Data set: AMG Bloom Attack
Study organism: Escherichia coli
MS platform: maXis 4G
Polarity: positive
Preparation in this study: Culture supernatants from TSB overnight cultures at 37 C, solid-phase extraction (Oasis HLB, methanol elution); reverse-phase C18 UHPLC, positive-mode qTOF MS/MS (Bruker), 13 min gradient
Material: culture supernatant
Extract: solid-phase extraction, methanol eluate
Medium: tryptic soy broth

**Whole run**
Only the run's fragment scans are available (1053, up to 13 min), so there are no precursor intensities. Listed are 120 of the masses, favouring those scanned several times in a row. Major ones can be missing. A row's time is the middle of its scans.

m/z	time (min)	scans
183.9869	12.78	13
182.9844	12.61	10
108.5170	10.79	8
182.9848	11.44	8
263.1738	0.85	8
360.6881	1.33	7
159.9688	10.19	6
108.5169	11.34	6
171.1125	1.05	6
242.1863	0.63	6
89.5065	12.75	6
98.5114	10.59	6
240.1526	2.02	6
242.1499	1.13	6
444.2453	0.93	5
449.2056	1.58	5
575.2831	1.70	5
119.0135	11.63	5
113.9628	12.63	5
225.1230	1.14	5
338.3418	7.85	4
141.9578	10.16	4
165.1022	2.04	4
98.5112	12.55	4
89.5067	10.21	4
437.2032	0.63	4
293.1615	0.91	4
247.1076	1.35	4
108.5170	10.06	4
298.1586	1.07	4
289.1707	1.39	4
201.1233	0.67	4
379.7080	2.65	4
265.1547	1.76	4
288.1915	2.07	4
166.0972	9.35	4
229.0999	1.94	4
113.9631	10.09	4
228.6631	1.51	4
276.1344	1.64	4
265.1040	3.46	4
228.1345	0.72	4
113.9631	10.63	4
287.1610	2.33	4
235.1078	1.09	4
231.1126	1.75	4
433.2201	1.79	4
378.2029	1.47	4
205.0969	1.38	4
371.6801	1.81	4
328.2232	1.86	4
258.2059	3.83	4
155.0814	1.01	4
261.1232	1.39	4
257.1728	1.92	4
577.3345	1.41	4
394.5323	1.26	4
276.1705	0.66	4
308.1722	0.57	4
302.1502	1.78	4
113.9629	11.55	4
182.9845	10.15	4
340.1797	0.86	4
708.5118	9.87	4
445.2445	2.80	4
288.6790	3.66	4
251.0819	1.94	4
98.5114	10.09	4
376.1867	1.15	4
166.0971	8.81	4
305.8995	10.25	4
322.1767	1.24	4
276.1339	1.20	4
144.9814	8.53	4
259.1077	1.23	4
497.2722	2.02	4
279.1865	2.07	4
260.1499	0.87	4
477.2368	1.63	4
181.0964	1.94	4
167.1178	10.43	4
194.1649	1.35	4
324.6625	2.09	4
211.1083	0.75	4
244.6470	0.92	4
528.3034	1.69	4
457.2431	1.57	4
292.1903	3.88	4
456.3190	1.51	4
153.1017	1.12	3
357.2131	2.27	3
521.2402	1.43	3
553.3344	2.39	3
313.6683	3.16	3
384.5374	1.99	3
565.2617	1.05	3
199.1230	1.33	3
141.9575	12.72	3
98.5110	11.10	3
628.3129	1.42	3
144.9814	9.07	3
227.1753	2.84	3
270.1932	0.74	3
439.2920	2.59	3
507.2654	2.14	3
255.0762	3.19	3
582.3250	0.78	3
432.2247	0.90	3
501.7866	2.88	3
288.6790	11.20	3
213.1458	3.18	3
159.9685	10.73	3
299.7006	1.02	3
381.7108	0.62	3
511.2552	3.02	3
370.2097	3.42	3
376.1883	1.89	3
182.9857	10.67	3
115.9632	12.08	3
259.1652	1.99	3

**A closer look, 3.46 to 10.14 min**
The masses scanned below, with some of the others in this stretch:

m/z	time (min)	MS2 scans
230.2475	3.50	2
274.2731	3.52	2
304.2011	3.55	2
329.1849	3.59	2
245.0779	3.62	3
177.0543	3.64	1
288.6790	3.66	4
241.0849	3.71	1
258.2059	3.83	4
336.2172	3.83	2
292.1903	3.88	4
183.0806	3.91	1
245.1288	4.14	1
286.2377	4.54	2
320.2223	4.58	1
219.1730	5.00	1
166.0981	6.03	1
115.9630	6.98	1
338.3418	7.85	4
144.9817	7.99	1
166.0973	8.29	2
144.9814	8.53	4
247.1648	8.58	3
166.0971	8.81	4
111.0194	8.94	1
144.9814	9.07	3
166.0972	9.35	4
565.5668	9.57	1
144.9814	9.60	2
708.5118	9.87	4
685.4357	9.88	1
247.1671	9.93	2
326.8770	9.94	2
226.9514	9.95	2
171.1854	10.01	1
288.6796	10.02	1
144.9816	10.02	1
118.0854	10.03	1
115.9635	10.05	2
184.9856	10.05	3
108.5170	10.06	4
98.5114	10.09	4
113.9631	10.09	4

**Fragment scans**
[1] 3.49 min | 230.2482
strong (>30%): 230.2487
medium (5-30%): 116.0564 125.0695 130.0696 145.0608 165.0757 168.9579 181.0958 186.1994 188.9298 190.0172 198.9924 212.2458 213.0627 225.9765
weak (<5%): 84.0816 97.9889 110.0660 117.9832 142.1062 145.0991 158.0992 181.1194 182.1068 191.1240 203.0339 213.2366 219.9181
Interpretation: Best ion formula, uncertain: C14H32NO+.

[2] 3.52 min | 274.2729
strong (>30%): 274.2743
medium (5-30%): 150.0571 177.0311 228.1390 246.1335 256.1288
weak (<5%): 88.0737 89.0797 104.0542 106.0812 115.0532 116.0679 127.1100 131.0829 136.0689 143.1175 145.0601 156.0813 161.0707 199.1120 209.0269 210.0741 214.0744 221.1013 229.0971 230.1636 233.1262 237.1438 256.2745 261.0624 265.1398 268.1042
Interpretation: Best ion formula, uncertain: C16H36NO2+. This scan alone may not settle the call.

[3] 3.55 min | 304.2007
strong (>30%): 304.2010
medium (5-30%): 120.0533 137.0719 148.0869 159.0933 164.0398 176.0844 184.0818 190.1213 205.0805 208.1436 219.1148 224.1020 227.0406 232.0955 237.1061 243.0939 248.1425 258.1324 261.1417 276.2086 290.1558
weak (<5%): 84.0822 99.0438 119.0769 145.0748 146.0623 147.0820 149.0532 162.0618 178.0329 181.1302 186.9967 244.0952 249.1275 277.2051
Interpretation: Best ion formula, uncertain: C17H26N3O2+. This scan alone may not settle the call.

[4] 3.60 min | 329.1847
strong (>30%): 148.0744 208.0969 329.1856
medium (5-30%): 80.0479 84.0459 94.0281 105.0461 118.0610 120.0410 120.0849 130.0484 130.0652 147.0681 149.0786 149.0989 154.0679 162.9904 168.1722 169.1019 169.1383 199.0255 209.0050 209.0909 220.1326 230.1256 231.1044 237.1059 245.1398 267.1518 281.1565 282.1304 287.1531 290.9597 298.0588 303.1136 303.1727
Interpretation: Ion C19H25N2O3+, likely [M+H]+ of C19H24N2O3; structure open. This scan alone may not settle the call. Confidence 0.77.
Peaks:
80.0479: C5H6N+
94.0281: C5H4NO+
105.0461: C6H5N2+
130.0484: C5H8NO3+
130.0652: C9H8N+
148.0744: C9H10NO+
169.1019: C13H13+
208.0969: C11H14NO3+
209.0909: C10H13N2O3+
220.1326: C13H18NO2+
303.1727: C17H23N2O3+
329.1856: precursor

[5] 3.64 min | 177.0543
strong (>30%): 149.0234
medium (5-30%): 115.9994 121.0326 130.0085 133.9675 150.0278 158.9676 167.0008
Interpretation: Ion C10H9O3+, likely [M+H]+ of C10H8O3; structure open. Confidence 0.70.
Peaks:
149.0234: C8H5O3+
Ranked candidates for C10H10O4 [M+H-H2O]+:
Monoethyl phthalate, CCOC(=O)c1ccccc1C(=O)O 11%
not listed 89%

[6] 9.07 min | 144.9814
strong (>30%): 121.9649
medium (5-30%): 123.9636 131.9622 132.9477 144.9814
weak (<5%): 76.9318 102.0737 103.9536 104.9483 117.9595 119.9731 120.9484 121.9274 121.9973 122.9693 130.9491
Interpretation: Likely inorganic or metal-containing ion. Confidence 0.80.

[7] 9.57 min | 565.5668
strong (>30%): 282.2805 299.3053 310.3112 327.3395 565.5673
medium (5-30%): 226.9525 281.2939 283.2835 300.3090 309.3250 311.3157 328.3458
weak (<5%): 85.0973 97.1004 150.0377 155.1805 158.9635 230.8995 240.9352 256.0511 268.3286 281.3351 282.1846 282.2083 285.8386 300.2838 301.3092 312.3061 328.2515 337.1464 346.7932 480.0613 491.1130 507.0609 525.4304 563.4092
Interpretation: Likely N-[2-(hexadecanoylamino)ethyl]octadecanamide, CCCCCCCCCCCCCCCCCC(=O)NCCNC(=O)CCCCCCCCCCCCCCC or a close isomer (C36H72N2O2, [M+H]+). Confidence 0.71.
Peaks:
281.2939: C18H37N2+
282.2805: C18H36NO+
299.3053: C18H39N2O+
309.3250: C20H41N2+
310.3112: C20H40NO+
327.3395: C20H43N2O+
565.5673: precursor

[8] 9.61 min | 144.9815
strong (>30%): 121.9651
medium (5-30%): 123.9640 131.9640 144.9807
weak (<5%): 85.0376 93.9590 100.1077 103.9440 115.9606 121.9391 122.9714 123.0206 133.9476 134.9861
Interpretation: Likely inorganic or metal-containing ion. Confidence 0.80.

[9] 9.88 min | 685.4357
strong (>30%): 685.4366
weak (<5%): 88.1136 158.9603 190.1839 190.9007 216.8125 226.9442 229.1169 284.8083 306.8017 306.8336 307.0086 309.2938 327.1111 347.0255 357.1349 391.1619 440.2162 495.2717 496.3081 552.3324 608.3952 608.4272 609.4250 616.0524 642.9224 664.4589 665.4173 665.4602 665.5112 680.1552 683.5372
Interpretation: Best ion formula, uncertain: C42H63NaO4P+. Another ion of the same compound would help confirm this.

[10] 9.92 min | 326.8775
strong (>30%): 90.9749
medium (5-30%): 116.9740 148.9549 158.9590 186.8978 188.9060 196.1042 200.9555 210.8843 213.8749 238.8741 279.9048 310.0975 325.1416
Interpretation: Probably not a sample metabolite as such: salt cluster ion, C2H6O6Cl2Na4K+. This scan alone may not settle the call. Confidence 0.92.

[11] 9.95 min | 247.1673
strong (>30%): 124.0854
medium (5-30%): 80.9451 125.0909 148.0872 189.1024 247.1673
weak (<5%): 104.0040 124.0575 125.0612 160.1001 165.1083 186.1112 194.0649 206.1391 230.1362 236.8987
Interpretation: The ion is C12H19N6+. This scan alone may not settle the call. Confidence 0.97.
Peaks:
124.0854: C6H10N3+
148.0872: C8H10N3+
247.1673: precursor

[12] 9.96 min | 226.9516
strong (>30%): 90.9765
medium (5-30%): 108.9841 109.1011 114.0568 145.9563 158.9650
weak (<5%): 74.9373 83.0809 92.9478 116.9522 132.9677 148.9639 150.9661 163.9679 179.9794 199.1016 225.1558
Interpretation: Likely salt cluster ion. This scan alone may not settle the call. Confidence 0.95.

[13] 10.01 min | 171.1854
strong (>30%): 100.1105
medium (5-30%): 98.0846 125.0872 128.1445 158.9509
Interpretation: Ion C10H23N2+, likely [M+H]+ of C10H22N2; structure open. Confidence 0.82.
Peaks:
100.1105: C6H14N+
128.1445: C8H18N+

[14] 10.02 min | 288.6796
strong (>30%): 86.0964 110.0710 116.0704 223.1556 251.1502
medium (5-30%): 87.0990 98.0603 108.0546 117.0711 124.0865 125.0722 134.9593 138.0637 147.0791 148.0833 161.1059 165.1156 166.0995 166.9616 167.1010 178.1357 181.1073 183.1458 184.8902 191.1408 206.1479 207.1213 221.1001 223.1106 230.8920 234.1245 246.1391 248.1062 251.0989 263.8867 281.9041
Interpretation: Small ions: 86.0964 C5H12N+. Often a marker: 86.0964 (leucine or isoleucine immonium); isomers are possible.

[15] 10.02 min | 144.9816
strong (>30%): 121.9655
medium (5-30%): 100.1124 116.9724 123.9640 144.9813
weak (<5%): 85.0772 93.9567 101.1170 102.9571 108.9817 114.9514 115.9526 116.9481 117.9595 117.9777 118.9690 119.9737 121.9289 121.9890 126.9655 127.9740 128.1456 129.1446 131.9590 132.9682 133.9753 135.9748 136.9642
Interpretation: Likely inorganic or metal-containing ion. Confidence 0.80.

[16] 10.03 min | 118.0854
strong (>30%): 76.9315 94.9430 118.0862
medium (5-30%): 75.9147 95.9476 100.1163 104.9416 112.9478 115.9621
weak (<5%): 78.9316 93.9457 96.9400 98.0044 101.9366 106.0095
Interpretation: The ion is C5H12NO2+. This scan alone may not settle the call.

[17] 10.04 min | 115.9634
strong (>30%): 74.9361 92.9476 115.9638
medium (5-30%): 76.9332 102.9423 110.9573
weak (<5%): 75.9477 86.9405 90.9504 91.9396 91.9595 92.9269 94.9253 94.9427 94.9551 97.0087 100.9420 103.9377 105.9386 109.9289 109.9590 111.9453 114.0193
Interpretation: Likely inorganic or metal-containing ion. Confidence 0.80.

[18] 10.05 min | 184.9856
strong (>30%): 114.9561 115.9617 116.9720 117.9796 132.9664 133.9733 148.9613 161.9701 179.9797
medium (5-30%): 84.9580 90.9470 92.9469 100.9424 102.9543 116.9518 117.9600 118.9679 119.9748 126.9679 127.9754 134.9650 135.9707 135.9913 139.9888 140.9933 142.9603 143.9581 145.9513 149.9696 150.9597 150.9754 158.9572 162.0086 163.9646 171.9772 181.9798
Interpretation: Likely inorganic or metal-containing ion. Confidence 0.80.

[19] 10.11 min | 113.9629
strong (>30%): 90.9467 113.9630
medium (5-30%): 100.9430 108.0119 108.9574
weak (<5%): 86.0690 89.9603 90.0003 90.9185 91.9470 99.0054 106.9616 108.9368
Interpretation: Probably not a sample metabolite as such: iron adduct ion, FeC2H4NO+. This scan alone may not settle the call. Confidence 0.94.

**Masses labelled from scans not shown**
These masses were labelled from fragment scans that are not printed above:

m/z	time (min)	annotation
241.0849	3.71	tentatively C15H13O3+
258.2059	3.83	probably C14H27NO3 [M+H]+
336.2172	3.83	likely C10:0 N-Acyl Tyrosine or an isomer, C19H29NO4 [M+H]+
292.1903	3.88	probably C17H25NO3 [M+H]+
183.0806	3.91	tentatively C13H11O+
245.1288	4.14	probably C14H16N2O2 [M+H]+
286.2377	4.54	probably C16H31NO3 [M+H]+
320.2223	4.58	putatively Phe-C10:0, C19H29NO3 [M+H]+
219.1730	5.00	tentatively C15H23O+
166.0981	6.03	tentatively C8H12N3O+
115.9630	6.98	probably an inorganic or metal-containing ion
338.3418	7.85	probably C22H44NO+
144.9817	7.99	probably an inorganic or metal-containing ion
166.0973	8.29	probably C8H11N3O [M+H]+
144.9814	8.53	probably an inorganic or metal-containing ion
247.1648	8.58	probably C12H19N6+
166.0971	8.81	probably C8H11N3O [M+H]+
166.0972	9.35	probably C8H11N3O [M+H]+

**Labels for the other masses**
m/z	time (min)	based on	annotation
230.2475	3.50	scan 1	tentatively C14H32NO+
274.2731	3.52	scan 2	tentatively C16H36NO2+
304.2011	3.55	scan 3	tentatively C17H26N3O2+
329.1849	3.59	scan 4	probably C19H24N2O3 [M+H]+
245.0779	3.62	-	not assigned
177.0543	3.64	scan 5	probably C10H8O3 [M+H]+
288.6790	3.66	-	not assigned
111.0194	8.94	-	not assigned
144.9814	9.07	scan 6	probably an inorganic or metal-containing ion
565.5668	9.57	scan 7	likely N-[2-(hexadecanoylamino)ethyl]octadecanamide or an isomer, C36H72N2O2 [M+H]+, usually a lab contaminant
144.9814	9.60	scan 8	probably an inorganic or metal-containing ion
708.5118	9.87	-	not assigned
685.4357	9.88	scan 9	tentatively C42H63NaO4P+
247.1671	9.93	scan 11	probably C12H19N6+
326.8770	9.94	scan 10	probably a salt cluster ion
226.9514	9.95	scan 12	probably a salt cluster ion
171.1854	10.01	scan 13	probably C10H22N2 [M+H]+
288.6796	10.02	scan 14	not assigned
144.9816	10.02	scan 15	probably an inorganic or metal-containing ion
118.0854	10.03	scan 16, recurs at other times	probably C5H12NO2+ (perhaps background, or a peak's tail)
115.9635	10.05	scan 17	probably an inorganic or metal-containing ion
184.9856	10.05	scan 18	probably an inorganic or metal-containing ion
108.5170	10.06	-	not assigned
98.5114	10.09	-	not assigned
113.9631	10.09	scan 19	probably an iron adduct ion